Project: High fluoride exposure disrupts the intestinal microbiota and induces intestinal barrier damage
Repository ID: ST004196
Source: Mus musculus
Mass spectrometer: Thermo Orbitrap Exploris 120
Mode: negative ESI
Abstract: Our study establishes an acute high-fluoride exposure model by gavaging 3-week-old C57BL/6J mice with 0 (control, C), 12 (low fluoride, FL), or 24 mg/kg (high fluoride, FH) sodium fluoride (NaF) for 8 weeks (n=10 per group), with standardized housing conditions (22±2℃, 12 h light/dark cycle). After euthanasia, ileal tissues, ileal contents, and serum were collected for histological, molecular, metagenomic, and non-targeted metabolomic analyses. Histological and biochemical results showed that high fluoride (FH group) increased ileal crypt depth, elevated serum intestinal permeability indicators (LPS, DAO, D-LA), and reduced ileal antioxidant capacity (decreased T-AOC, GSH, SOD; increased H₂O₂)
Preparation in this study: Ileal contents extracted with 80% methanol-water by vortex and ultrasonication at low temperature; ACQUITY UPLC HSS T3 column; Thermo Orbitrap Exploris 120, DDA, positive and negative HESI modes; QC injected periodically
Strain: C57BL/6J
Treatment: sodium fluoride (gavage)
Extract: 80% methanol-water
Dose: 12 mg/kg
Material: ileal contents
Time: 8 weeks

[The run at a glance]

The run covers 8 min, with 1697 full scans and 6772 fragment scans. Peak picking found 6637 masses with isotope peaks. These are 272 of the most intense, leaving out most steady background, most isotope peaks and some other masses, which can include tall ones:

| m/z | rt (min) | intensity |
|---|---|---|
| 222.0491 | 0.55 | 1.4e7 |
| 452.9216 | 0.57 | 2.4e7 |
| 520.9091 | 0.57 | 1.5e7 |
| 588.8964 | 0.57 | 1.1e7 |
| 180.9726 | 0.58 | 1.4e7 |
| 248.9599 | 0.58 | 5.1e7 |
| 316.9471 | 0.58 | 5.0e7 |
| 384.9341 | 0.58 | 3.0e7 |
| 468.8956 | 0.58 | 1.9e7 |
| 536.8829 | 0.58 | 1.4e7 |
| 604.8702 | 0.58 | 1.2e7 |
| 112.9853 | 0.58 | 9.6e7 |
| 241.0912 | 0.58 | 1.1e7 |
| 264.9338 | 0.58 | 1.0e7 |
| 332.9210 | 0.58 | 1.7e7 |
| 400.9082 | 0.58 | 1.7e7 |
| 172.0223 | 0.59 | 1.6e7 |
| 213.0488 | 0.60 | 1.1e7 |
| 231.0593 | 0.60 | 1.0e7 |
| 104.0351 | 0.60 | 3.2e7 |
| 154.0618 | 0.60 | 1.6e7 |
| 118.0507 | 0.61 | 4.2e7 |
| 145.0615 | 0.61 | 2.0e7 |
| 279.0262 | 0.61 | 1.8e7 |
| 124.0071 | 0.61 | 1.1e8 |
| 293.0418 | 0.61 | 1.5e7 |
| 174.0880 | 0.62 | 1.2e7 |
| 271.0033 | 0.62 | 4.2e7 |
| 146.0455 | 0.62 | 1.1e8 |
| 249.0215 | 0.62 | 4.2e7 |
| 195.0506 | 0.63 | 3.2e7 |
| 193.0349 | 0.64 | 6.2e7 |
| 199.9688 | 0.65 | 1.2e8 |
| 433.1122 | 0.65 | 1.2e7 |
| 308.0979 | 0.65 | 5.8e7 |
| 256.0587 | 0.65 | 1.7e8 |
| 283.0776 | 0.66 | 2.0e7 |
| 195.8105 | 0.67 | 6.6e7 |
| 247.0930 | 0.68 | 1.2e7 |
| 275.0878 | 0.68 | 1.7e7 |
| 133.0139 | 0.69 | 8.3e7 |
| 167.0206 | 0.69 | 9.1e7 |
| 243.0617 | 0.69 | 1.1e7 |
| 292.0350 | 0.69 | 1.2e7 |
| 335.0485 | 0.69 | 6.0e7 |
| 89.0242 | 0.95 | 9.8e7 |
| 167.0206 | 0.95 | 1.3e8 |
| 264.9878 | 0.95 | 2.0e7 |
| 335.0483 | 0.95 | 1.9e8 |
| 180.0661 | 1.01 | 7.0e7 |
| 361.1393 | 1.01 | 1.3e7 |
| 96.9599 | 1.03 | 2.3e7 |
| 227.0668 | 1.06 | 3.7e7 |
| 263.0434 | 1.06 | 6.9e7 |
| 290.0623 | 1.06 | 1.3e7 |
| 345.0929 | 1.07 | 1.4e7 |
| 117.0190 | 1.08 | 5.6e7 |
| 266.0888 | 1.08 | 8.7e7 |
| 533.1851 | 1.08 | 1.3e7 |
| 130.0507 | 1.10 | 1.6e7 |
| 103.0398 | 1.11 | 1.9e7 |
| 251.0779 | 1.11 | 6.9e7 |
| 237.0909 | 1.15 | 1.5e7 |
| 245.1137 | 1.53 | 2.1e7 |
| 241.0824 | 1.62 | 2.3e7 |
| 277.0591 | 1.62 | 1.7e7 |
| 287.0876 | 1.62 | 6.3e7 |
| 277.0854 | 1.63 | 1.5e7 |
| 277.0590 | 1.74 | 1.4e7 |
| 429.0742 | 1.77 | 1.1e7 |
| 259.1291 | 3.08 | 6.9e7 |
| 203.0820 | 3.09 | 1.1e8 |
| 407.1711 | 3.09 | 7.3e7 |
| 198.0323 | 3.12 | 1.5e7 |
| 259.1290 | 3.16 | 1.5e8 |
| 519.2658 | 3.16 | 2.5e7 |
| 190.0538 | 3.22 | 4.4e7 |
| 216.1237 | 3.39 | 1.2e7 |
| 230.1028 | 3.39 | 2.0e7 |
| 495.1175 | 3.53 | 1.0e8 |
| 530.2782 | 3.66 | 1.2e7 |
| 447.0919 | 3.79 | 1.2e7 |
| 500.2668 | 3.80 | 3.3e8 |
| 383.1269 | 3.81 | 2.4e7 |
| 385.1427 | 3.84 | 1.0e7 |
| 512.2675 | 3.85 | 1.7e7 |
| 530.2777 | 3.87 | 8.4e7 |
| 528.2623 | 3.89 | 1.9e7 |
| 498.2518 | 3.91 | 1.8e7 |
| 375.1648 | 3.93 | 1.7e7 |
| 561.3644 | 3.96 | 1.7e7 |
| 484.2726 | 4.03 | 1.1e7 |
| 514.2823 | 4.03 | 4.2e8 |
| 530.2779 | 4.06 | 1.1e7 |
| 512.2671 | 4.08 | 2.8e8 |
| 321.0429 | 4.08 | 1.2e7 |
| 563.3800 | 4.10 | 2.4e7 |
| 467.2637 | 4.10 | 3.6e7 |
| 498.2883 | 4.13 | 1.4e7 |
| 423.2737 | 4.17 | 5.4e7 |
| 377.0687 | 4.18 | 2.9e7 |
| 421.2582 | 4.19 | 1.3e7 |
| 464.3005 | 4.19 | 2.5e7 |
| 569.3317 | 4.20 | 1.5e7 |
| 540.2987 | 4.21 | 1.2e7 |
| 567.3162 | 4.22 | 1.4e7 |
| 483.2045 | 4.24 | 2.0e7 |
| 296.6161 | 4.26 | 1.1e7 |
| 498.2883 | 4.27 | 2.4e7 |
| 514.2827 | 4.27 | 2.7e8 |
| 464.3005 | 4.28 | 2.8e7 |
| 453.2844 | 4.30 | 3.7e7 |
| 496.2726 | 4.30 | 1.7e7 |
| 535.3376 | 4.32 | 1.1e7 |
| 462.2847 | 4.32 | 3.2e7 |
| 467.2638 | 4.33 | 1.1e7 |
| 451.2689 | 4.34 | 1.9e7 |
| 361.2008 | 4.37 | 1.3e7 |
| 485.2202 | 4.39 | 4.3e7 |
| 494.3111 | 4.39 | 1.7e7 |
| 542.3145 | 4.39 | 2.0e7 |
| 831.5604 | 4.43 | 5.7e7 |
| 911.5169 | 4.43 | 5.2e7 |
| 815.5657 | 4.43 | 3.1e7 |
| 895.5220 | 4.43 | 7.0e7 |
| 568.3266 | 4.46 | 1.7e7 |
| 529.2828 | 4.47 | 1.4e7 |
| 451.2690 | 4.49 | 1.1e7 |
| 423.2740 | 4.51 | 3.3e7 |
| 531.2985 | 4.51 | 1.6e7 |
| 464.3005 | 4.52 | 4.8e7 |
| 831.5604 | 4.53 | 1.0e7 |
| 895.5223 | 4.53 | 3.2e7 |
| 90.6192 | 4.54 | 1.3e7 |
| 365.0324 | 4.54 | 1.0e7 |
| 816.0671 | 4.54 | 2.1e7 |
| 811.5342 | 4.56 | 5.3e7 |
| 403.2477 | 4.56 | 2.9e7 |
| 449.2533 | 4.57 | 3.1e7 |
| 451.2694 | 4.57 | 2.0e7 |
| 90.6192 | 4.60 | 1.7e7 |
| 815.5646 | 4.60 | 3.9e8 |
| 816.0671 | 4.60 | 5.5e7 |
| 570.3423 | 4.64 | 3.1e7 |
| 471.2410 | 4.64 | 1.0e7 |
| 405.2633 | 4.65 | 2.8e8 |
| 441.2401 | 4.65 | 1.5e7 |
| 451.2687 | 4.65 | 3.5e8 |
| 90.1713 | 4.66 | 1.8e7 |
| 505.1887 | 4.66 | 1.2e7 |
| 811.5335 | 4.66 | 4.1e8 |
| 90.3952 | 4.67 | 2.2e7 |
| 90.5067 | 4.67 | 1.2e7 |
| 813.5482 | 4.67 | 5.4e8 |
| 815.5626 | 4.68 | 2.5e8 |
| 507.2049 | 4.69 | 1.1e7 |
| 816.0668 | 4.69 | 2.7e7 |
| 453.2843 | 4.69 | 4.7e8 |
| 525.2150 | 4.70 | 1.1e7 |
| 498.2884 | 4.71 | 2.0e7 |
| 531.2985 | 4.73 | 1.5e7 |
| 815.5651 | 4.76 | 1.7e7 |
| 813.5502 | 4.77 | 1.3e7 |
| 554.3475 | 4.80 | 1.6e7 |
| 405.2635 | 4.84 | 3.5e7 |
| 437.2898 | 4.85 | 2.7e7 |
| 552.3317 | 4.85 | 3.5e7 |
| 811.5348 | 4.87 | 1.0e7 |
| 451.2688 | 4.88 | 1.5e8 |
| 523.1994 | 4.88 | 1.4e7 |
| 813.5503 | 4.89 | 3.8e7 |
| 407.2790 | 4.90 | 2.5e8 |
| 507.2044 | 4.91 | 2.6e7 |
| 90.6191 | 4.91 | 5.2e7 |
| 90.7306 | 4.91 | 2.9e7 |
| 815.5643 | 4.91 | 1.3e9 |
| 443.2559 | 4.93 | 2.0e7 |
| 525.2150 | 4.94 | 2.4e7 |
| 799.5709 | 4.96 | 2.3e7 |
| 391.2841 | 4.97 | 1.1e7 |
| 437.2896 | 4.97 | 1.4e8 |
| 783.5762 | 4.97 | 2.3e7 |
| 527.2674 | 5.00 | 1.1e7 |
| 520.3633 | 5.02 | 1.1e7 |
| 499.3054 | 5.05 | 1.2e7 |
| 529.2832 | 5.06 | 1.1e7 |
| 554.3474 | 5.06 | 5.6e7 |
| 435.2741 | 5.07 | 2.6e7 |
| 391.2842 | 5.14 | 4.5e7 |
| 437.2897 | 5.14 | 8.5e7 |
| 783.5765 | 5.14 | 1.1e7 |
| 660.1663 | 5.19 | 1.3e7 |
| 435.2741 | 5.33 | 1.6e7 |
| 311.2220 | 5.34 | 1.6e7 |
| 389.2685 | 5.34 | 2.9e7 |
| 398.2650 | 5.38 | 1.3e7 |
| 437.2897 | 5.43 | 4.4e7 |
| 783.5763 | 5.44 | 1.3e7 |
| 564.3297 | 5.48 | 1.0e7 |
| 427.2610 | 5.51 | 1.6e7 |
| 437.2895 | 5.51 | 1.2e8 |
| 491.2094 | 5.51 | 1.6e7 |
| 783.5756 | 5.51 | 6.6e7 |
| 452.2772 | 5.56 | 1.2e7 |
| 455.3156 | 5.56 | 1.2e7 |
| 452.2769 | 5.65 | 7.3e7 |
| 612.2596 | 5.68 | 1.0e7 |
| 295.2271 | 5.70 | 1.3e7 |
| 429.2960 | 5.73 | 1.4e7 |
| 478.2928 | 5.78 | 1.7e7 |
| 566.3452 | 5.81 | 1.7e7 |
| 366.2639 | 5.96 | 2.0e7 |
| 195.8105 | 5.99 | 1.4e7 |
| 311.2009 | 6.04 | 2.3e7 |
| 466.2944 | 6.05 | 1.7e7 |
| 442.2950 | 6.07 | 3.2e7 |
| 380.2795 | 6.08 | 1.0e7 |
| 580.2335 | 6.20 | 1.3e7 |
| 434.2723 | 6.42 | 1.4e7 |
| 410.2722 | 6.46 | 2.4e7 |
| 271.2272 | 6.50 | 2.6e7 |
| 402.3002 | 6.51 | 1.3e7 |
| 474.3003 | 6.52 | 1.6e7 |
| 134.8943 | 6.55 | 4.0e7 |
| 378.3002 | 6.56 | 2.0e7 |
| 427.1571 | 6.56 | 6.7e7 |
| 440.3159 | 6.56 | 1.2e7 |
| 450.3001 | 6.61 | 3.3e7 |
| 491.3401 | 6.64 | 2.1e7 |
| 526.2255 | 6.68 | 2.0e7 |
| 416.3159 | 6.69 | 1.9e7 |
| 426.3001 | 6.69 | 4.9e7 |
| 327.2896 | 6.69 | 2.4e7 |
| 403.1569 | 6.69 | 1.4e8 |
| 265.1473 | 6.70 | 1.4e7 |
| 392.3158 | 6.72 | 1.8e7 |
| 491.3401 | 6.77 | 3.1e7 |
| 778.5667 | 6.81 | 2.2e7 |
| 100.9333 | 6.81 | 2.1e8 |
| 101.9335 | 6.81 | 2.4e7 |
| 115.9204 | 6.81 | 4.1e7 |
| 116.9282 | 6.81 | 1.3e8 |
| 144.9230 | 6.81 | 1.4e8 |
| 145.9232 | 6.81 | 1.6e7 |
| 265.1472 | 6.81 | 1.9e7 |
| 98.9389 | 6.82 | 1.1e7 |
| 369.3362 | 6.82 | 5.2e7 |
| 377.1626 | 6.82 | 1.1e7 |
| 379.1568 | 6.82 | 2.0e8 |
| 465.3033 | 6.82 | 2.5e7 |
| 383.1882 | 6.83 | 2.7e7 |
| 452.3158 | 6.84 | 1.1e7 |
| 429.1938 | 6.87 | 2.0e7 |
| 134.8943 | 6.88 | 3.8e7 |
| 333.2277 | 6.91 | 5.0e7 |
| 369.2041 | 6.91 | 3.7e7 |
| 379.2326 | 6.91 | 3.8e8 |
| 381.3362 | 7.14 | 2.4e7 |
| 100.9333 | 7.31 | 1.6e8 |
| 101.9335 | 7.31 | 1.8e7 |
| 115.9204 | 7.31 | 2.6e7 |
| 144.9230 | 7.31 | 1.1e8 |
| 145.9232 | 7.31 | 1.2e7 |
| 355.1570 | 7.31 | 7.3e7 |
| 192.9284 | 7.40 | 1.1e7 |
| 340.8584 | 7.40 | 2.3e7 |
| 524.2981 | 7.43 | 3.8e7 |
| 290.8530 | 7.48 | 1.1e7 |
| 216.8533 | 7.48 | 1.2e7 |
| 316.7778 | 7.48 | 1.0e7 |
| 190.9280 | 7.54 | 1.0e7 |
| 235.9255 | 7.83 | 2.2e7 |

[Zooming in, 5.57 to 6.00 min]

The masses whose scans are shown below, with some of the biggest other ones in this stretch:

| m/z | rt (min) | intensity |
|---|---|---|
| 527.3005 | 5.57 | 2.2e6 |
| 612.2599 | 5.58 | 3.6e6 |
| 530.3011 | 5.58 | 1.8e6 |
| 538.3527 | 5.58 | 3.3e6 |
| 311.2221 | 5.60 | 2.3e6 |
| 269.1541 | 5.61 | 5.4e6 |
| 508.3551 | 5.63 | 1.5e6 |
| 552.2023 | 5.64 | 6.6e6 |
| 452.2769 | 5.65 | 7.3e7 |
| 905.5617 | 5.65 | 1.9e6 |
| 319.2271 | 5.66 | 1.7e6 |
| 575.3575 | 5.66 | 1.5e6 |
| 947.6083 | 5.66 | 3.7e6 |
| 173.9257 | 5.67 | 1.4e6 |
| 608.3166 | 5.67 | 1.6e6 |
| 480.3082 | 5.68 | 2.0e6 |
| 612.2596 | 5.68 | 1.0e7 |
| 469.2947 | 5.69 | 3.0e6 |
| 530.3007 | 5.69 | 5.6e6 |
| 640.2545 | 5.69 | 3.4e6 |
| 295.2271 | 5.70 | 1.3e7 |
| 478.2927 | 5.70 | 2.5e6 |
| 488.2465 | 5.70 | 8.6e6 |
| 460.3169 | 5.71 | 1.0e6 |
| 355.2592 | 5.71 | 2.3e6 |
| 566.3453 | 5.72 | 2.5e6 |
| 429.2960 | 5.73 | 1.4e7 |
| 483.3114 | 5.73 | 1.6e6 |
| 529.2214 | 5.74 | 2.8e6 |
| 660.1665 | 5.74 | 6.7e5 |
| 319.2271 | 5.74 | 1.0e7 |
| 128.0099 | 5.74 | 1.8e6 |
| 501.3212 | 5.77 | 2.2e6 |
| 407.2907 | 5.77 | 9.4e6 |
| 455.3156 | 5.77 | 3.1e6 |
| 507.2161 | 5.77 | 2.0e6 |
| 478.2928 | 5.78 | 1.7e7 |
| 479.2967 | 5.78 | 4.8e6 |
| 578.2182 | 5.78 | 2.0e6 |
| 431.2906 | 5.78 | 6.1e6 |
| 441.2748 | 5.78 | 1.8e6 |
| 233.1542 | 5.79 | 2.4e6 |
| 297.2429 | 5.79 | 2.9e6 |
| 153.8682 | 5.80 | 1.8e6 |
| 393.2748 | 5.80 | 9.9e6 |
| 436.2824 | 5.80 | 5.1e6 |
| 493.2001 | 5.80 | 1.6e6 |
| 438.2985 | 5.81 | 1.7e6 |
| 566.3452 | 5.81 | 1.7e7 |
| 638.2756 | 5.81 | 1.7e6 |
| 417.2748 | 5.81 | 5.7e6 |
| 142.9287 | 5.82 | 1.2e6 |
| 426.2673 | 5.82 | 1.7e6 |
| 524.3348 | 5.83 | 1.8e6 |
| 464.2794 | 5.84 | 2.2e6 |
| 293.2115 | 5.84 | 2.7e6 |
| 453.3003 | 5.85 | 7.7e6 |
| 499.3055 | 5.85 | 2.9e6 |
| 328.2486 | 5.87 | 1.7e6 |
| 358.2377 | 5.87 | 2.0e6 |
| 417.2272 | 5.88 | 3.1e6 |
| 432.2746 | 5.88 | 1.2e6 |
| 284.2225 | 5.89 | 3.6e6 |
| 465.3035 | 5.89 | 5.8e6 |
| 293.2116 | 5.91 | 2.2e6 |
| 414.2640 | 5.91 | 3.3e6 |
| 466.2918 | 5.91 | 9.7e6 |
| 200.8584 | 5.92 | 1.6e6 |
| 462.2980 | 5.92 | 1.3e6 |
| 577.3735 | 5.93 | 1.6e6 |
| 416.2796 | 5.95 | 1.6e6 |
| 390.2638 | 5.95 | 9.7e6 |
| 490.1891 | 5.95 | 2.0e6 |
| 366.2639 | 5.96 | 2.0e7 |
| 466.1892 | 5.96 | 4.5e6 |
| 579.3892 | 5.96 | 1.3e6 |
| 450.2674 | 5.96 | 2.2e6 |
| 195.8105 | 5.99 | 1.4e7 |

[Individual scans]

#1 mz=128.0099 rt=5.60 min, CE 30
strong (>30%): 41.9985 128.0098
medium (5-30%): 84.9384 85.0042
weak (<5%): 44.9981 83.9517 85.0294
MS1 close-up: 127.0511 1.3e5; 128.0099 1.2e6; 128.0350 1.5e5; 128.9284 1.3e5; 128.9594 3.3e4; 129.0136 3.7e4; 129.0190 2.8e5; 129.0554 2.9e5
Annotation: Composition C3H2N3O3-; not identified further. Estimated probability 1.00.
Peak assignments: 41.9985: CNO- (loss of C2H2N2O2); 85.0042: C2HN2O2- (loss of HNCO); 128.0098: C3H2N3O3- (precursor)

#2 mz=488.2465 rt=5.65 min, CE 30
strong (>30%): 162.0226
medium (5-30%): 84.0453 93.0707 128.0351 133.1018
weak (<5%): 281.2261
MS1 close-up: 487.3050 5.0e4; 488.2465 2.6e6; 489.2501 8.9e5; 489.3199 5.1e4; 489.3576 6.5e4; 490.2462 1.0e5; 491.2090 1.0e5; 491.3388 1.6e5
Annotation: Ion C27H38NO5S-, likely [M-H]- of C27H39NO5S; structure open. Estimated probability 0.96.
Ranked candidates for C27H39NO5S [M-H]-: CCC=CCC=CCC=CCC=CCC=CCC=CC(CC(=O)O)SCC(NC(C)=O)C(=O)O (in silico) 15%; CCC=CCC=CCC=CCC=CCC=CC=CC(CCC(=O)O)SCC(NC(C)=O)C(=O)O (in silico) 3%; other 82%
Peak assignments: 84.0453: C4H6NO-; 93.0707: C7H9-; 128.0351: C5H6NO3-; 133.1018: C10H13-; 162.0226: C5H8NO3S-; 281.2261: C21H29-

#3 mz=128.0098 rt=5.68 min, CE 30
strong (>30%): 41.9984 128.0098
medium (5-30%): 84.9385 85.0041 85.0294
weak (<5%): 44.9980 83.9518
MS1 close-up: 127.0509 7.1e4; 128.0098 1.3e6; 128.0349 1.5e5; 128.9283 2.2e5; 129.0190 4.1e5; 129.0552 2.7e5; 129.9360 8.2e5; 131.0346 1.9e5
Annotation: Composition C3H2N3O3-; not identified further. Estimated probability 1.00.
Peak assignments: 41.9984: CNO- (loss of C2H2N2O2); 85.0041: C2HN2O2- (loss of HNCO); 128.0098: C3H2N3O3- (precursor)

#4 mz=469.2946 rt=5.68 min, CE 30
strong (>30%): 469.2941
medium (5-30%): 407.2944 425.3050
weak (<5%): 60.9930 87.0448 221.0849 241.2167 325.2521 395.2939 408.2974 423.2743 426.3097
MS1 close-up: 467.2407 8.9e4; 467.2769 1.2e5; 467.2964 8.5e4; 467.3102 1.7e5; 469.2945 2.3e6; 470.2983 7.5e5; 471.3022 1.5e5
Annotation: Composition C29H41O5-; not identified further. Estimated probability 1.00.
Peak assignments: 60.9930: CHO3-; 241.2167: C15H29O2-; 325.2521: C23H33O-; 395.2939: C27H39O2- (loss of C2H2O3); 407.2944: C28H39O2- (loss of CH2O3); 425.3050: C28H41O3- (loss of CO2); 469.2941: C29H41O5- (precursor)

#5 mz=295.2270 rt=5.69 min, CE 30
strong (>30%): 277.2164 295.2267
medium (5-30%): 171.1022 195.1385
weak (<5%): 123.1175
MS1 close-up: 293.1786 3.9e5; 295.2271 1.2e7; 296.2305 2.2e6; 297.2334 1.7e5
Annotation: Composition C18H31O3-; not identified further. May be an in-source fragment. Estimated probability 1.00.
Peak assignments: 171.1022: C9H15O3-; 195.1385: C12H19O2-; 277.2164: C18H29O2- (loss of H2O); 295.2267: C18H31O3- (precursor)

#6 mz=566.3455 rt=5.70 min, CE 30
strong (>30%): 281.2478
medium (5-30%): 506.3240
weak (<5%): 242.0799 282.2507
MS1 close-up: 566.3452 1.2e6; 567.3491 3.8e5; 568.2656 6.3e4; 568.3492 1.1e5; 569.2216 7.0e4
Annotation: lysophosphatidylcholine; LPC 18:1; C26H52NO7P; [M+HCOO]-.
Peak assignments: 281.2478: C18H33O2-; 506.3240: C25H49NO7P- (loss of C2H4O2)

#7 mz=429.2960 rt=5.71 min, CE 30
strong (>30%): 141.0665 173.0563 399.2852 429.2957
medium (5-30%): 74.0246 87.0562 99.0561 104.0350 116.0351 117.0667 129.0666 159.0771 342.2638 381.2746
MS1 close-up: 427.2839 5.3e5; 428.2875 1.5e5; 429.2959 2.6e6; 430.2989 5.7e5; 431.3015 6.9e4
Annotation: Ion C22H41N2O6-, likely [M-H]- of C22H42N2O6; structure open. Estimated probability 1.00.
Ranked candidates for C22H42N2O6 [M-H]-: N-3-hydroxy-13-methyl-hexadecanoyl glycyl-serine, CC(C)CCCCCCCCCCCC(O)CC(=O)NCC(=O)NC(CO)C(=O)O 24%; CCCCCCCCCCCCCCC(O)CC(=O)NCC(=O)NC(CO)C(=O)O (in silico) 8%; other 68%
Peak assignments: 74.0246: C2H4NO2-; 87.0562: C3H7N2O-; 99.0561: C4H7N2O-; 104.0350: C3H6NO3-; 116.0351: C4H6NO3-; 117.0667: C4H9N2O2-; 129.0666: C5H9N2O2-; 141.0665: C6H9N2O2-; 159.0771: C6H11N2O3-; 173.0563: C6H9N2O4-; 342.2638: C19H36NO4- (loss of C3H5NO2); 381.2746: C21H37N2O4- (loss of CH4O2); 399.2852: C21H39N2O5- (loss of CH2O); 429.2957: C22H41N2O6- (precursor)

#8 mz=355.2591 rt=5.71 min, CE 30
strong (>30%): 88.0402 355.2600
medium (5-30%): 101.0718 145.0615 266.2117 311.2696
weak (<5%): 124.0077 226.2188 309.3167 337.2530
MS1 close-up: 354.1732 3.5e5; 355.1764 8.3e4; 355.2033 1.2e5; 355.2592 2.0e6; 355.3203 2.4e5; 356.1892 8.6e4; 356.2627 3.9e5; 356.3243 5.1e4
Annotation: Composition C19H35N2O4-; not identified further. Estimated probability 0.99.
Peak assignments: 88.0402: C3H6NO2-; 101.0718: C4H9N2O-; 145.0615: C5H9N2O3-; 266.2117: C16H28NO2- (loss of C3H7NO2); 311.2696: C18H35N2O2- (loss of CO2); 355.2600: C19H35N2O4- (precursor)

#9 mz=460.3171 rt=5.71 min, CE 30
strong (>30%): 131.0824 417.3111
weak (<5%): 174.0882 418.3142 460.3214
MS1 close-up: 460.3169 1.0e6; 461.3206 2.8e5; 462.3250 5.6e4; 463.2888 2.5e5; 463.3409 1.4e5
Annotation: Ion C26H42N3O4-, likely [M-H]- of C26H43N3O4; structure open. Estimated probability 0.99.
Peak assignments: 131.0824: C5H11N2O2-; 174.0882: C6H12N3O3-; 417.3111: C25H41N2O3- (loss of HNCO); 460.3214: C26H42N3O4- (precursor)

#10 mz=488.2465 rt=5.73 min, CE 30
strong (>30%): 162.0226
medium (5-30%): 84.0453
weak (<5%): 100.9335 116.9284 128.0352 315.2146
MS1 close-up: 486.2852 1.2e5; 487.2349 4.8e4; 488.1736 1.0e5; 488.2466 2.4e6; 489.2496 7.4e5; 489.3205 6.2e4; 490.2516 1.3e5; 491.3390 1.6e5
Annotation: Ion C27H38NO5S-, likely [M-H]- of C27H39NO5S; structure open. Estimated probability 0.96.
Ranked candidates for C27H39NO5S [M-H]-: CCC=CCC=CCC=CCC=CCC=CCC=CC(CC(=O)O)SCC(NC(C)=O)C(=O)O (in silico) 15%; CCC=CCC=CCC=CCC=CCC=CC=CC(CCC(=O)O)SCC(NC(C)=O)C(=O)O (in silico) 3%; other 82%
Peak assignments: 84.0453: C4H6NO-; 162.0226: C5H8NO3S-

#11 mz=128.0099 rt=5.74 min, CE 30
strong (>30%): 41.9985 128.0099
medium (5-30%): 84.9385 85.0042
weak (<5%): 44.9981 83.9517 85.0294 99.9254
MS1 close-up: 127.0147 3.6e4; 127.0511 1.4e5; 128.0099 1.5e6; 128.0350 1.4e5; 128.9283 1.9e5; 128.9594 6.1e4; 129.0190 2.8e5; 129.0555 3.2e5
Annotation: Composition C3H2N3O3-; not identified further. Estimated probability 1.00.
Peak assignments: 41.9985: CNO- (loss of C2H2N2O2); 85.0042: C2HN2O2- (loss of HNCO); 128.0099: C3H2N3O3- (precursor)

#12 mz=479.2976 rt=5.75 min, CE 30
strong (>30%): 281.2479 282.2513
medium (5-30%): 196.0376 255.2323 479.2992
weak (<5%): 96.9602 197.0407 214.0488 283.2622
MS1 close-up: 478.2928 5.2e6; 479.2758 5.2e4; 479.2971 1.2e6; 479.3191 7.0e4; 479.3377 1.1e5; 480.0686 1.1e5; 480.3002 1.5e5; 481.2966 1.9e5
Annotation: Composition C23H45NO7P-; not identified further. The selected precursor is its M+1 isotope peak.

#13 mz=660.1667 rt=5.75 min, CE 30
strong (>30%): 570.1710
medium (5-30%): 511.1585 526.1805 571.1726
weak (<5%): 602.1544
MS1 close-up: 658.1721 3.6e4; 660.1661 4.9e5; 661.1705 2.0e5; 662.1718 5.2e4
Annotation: C22H27FN9O14- fits the precursor's mass; [M-H]- of C22H28FN9O14. Structure not assigned.
Peak assignments: 511.1585: C20H24FN6O9-; 526.1805: C19H25FN9O8-; 570.1710: C20H25FN9O10- (loss of C2H2O4)

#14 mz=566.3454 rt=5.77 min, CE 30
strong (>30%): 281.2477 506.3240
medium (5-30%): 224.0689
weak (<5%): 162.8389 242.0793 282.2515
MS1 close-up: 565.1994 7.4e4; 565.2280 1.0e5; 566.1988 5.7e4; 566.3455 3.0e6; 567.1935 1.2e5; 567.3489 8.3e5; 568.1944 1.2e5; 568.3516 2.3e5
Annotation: LPC 18:1, C26H52NO7P, [M+HCOO]-; lysophosphatidylcholine by its class-specific fragments.
Peak assignments: 224.0689: C7H15NO5P-; 281.2477: C18H33O2-; 506.3240: C25H49NO7P- (loss of C2H4O2)

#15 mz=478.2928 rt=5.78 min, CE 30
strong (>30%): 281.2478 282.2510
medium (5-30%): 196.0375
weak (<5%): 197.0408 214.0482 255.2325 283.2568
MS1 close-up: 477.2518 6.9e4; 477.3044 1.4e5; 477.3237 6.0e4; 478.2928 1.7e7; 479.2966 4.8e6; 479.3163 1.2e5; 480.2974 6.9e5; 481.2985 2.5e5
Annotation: Fragments are those of a lysophosphatidylethanolamine. Mass fits LPE 18:1, C23H46NO7P, as [M-H]-.
Peak assignments: 196.0375: C5H11NO5P-; 255.2325: C16H31O2-; 281.2478: C18H33O2-

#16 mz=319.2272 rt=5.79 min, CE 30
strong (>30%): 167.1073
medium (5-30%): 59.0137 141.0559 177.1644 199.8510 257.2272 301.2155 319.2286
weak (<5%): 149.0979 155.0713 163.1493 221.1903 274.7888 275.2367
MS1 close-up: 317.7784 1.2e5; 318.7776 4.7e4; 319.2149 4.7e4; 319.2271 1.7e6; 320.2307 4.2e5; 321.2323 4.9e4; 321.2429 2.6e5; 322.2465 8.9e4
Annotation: Ion C20H31O3-, likely [M-H]- of C20H32O3; structure open. Estimated probability 0.92.
Peak assignments: 59.0137: C2H3O2-; 141.0559: C7H9O3-; 155.0713: C8H11O3-; 163.1493: C12H19-; 167.1073: C10H15O2-; 177.1644: C13H21-; 257.2272: C19H29- (loss of CH2O3); 319.2286: C20H31O3- (precursor)

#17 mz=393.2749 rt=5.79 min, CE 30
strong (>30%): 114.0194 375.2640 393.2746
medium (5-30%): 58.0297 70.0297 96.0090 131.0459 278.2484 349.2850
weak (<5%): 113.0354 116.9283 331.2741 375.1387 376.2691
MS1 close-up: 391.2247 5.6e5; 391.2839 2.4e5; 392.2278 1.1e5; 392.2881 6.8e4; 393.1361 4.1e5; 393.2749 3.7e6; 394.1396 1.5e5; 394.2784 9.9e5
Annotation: Composition C22H37N2O4-; not identified further. Estimated probability 1.00. Class: Carboxylic acids and derivatives.
Peak assignments: 58.0297: C2H4NO-; 70.0297: C3H4NO-; 96.0090: C4H2NO2-; 114.0194: C4H4NO3-; 131.0459: C4H7N2O3-; 278.2484: C18H32NO-; 349.2850: C21H37N2O2- (loss of CO2); 375.2640: C22H35N2O3- (loss of H2O); 393.2746: C22H37N2O4- (precursor)

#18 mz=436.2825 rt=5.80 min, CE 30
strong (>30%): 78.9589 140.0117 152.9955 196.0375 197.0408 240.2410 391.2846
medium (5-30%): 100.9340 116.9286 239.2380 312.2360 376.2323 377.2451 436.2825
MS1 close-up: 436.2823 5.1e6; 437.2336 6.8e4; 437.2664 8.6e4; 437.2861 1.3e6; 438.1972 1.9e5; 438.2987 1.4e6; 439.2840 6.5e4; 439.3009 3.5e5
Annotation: Composition C21H43NO6P-; not identified further. Estimated probability 1.00. Class: Glycerophospholipids.
Peak assignments: 78.9589: O3P-; 140.0117: C2H7NO4P-; 152.9955: C3H6O5P-; 196.0375: C5H11NO5P-; 239.2380: C16H31O-; 377.2451: C19H38O5P- (loss of C2H5NO); 436.2825: C21H43NO6P- (precursor)

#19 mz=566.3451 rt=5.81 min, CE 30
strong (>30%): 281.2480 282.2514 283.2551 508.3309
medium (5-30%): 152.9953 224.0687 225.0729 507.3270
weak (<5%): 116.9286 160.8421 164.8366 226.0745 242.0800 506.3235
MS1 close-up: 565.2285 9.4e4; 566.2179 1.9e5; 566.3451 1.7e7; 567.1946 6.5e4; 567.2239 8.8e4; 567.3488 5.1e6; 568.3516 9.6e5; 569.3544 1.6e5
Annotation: Level 3: LPC 18:1 | C26H52NO7P | [M+HCOO]-. Double-bond position and branching are not determined.
Peak assignments: 152.9953: C3H6O5P-; 224.0687: C7H15NO5P-; 281.2480: C18H33O2-; 506.3235: C25H49NO7P- (loss of C2H4O2)

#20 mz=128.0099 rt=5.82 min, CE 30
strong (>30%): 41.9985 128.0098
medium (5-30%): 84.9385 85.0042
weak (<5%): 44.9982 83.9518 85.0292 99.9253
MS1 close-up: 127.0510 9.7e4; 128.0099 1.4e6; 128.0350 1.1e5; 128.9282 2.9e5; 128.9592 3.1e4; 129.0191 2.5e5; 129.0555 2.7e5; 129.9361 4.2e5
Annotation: Composition C3H2N3O3-; not identified further. Estimated probability 1.00.
Peak assignments: 41.9985: CNO- (loss of C2H2N2O2); 85.0042: C2HN2O2- (loss of HNCO); 128.0098: C3H2N3O3- (precursor)

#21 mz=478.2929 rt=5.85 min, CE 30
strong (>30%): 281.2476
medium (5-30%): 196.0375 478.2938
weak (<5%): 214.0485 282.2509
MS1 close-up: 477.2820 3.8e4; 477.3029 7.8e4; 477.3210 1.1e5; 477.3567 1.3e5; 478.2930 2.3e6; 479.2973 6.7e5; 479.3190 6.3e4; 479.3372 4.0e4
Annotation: Level 3: LPE 18:1 | C23H46NO7P | [M-H]-.
Peak assignments: 196.0375: C5H11NO5P-; 281.2476: C18H33O2-; 478.2938: C23H45NO7P- (precursor)

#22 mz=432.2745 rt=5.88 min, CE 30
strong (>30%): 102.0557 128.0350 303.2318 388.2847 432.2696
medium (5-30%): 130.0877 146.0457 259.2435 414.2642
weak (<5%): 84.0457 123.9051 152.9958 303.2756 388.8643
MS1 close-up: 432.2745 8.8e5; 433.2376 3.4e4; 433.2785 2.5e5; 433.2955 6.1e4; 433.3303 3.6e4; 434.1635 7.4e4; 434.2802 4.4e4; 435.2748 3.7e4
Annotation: Composition C25H38NO5-; not identified further. Estimated probability 1.00.
Peak assignments: 102.0557: C4H8NO2-; 128.0350: C5H6NO3-; 130.0877: C6H12NO2-; 146.0457: C5H8NO4-; 303.2318: C20H31O2-; 388.2847: C24H38NO3- (loss of CO2); 414.2642: C25H36NO4- (loss of H2O); 432.2696: C25H38NO5- (precursor)

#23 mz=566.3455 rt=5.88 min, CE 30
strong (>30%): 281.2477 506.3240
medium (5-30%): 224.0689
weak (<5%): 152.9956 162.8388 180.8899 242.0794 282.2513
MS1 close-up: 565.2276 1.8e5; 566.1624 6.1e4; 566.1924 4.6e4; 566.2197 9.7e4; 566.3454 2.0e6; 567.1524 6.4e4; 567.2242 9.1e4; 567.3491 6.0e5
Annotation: Fragments are those of a lysophosphatidylcholine. Mass fits LPC 18:1, C26H52NO7P, as [M+HCOO]-. The chain is known only by its carbons and double bonds.
Peak assignments: 224.0689: C7H15NO5P-; 281.2477: C18H33O2-; 506.3240: C25H49NO7P- (loss of C2H4O2)

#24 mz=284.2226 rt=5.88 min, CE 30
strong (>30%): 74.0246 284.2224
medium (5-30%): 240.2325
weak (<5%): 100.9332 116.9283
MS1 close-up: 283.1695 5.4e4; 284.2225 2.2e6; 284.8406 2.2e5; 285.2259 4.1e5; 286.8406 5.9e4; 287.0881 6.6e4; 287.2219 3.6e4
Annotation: Gly-C14:0, CCCCCCCCCCCCCC(=O)NCC(=O)O or a close isomer (C16H31NO3, [M-H]-). Estimated probability 0.97. Class: Carboxylic acids and derivatives.
Peak assignments: 74.0246: C2H4NO2-; 240.2325: C15H30NO- (loss of CO2); 284.2224: C16H30NO3- (precursor)

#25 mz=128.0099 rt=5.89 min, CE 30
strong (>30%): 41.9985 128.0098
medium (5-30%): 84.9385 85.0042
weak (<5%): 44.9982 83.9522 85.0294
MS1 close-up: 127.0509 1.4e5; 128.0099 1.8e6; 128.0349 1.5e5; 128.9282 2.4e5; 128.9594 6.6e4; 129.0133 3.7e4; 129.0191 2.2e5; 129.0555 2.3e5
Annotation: Composition C3H2N3O3-; not identified further. Estimated probability 1.00.
Peak assignments: 41.9985: CNO- (loss of C2H2N2O2); 85.0042: C2HN2O2- (loss of HNCO); 128.0098: C3H2N3O3- (precursor)

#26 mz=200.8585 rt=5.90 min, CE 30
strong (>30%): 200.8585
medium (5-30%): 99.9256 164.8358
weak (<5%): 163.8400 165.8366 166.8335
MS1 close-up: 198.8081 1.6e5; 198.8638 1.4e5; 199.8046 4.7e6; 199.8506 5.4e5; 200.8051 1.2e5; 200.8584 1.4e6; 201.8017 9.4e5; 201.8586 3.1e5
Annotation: Likely inorganic or metal-containing ion. Estimated probability 0.80.

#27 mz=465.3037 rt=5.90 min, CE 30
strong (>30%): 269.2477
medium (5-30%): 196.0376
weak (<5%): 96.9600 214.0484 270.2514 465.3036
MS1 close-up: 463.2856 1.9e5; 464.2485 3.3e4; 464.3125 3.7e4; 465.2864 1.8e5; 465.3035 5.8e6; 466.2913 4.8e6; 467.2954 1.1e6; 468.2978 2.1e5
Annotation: [M-H]- of C27H46O4S; a weak lead is cholesterol sulfate, CC(C)CCCC(C)C1CCC2C3CC=C4CC(OS(=O)(=O)O)CCC4(C)C3CCC12C or something close to it. Estimated probability 0.66.
Peak assignments: 269.2477: C17H33O2-; 465.3036: C27H45O4S- (precursor)

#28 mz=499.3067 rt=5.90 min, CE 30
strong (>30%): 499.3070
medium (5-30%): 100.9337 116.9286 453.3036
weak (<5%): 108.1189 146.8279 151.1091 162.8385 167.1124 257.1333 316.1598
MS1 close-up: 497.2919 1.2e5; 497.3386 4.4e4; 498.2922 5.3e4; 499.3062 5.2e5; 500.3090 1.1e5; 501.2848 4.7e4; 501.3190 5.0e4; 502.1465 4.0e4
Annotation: Best ion formula, uncertain: C30H43O6-. A better scan would help confirm this.

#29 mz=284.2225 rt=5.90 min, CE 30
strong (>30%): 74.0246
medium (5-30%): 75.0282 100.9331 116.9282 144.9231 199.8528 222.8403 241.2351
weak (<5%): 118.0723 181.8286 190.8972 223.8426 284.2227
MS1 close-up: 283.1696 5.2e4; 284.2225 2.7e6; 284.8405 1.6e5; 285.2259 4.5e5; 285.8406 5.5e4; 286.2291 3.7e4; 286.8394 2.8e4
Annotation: Formula candidates: C16H30NO3-, score 0.25. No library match.

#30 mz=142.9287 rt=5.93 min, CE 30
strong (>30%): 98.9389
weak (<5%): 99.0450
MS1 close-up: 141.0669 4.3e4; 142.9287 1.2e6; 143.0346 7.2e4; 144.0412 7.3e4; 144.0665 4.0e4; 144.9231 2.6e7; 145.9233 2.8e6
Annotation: Likely inorganic or metal-containing ion. Estimated probability 0.80.

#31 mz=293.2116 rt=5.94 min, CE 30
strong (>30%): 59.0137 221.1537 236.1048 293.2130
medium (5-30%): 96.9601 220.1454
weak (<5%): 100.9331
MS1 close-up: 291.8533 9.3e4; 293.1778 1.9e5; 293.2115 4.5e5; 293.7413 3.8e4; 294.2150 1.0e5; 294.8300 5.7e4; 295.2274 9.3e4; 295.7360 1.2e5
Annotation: Ion C18H29O3-, likely [M-H]- of C18H30O3; structure open. Estimated probability 0.85.
Peak assignments: 59.0137: C2H3O2-; 220.1454: C14H20O2-•; 221.1537: C14H21O2- (loss of C4H8O); 293.2130: C18H29O3- (precursor)

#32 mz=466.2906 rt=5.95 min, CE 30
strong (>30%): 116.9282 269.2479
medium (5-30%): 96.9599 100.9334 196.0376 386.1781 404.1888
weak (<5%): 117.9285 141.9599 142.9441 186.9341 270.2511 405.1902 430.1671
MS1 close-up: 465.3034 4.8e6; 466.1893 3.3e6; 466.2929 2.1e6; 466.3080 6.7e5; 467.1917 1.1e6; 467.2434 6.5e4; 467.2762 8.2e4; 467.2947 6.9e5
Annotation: Ion C22H45NO7P-, likely [M-H]- of C22H46NO7P; structure open. The spectrum may be mixed.

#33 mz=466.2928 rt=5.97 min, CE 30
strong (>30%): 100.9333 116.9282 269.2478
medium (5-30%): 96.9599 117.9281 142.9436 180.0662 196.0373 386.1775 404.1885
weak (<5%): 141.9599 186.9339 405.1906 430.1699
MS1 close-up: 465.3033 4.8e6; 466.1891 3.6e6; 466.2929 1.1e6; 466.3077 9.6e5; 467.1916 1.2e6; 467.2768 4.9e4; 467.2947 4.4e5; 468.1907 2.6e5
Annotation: Best ion formula, uncertain: C22H45NO7P-. The spectrum may be mixed.

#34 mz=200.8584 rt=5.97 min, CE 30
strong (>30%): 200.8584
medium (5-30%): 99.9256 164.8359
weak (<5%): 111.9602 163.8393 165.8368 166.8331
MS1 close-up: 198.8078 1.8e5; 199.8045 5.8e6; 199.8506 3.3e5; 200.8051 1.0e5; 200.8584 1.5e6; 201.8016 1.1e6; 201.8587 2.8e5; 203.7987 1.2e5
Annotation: Likely inorganic or metal-containing ion. Estimated probability 0.80.

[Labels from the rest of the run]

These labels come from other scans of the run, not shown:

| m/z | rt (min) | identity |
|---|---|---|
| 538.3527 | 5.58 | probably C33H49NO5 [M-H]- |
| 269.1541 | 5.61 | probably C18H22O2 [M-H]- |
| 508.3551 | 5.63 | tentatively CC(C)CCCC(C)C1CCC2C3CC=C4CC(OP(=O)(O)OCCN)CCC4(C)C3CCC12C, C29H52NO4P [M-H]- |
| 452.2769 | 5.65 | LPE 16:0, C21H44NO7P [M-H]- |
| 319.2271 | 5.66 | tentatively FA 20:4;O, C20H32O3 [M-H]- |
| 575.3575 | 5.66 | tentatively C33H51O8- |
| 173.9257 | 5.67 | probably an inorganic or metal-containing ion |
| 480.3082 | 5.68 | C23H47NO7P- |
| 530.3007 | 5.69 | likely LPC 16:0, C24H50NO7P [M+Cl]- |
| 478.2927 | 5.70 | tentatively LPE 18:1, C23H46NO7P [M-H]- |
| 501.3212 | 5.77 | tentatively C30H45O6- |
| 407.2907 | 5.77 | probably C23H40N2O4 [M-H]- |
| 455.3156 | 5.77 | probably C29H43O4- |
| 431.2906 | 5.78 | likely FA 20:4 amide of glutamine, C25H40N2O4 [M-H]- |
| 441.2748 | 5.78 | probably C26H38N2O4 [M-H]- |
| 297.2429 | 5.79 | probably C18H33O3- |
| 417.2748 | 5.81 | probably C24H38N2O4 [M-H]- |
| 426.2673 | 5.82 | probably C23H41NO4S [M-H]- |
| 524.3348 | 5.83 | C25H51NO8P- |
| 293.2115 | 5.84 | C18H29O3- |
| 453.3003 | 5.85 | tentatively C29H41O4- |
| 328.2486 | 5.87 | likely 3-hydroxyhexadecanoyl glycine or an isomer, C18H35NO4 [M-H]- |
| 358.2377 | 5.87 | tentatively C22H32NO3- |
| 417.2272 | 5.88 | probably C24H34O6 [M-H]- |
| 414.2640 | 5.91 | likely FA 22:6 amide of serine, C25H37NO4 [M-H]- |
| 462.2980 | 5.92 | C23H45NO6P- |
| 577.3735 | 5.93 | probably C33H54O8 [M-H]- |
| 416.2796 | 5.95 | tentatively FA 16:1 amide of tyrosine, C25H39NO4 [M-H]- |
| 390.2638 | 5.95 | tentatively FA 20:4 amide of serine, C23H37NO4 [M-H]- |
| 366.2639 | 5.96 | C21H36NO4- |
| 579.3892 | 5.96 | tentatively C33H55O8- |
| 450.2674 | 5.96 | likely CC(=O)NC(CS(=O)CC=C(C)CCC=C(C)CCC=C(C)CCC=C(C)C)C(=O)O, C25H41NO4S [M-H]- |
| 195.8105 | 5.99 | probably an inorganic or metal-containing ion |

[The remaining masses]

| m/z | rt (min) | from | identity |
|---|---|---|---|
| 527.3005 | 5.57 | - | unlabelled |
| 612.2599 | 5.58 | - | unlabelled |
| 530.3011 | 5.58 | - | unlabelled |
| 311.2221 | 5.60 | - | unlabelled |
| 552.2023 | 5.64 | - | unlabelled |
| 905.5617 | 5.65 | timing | probably [2M-H]- of the molecule that gives 452.2769 (LPE 16:0) |
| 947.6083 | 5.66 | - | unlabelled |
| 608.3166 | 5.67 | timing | probably [M+CF3COO]- of the molecule that gives 530.3007 (likely LPC 16:0) |
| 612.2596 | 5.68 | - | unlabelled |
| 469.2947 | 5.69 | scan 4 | C29H41O5- |
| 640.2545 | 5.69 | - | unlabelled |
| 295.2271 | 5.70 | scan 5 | C18H31O3- |
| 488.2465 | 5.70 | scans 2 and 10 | probably C27H39NO5S [M-H]- |
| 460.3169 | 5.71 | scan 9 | probably C26H43N3O4 [M-H]- |
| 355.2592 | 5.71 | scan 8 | C19H35N2O4- |
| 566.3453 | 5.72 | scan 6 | LPC 18:1, C26H52NO7P [M+HCOO]- |
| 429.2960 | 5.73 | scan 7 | probably C22H42N2O6 [M-H]- |
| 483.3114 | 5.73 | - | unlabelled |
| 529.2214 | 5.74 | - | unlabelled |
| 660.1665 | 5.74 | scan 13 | probably C22H28FN9O14 [M-H]- |
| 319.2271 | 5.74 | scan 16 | probably C20H32O3 [M-H]- |
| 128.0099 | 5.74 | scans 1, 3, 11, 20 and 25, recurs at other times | C3H2N3O3- (perhaps background, or a peak's tail) |
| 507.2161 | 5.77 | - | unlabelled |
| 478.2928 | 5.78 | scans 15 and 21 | LPE 18:1, C23H46NO7P [M-H]- |
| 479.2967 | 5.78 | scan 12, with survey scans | probably an isotope peak of 478.2928 |
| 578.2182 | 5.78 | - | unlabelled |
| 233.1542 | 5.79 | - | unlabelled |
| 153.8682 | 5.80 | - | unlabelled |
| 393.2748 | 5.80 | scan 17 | C22H37N2O4- |
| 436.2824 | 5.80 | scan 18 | C21H43NO6P- |
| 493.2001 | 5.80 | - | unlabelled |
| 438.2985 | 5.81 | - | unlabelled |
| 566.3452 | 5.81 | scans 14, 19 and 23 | LPC 18:1, C26H52NO7P [M+HCOO]- |
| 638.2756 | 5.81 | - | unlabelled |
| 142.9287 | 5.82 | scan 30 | probably an inorganic or metal-containing ion |
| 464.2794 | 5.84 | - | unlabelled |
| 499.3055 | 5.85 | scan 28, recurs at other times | tentatively C30H43O6- (perhaps background, or a peak's tail) |
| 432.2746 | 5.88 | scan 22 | C25H38NO5- |
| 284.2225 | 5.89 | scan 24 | Gly-C14:0 or an isomer, C16H31NO3 [M-H]- |
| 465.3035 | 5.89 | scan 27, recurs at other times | tentatively cholesterol sulfate or an isomer, C27H46O4S [M-H]- (perhaps background, or a peak's tail) |
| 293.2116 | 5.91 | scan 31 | probably C18H30O3 [M-H]- |
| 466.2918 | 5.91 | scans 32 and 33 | probably C22H46NO7P [M-H]- (the spectrum may be mixed) |
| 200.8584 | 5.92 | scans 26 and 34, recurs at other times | probably an inorganic or metal-containing ion (perhaps background, or a peak's tail) |
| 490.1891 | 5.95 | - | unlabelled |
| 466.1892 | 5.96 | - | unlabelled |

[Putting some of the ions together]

- At 5.65 min, 2 masses probably come from one molecule, LPE 16:0 (C21H44NO7P): 452.2769 [M-H]- and 905.5617 [2M-H]-.
- At 5.69 min, 2 masses probably come from one molecule, likely LPC 16:0 (C24H50NO7P): 530.3007 [M+Cl]- and 608.3166 [M+CF3COO]-.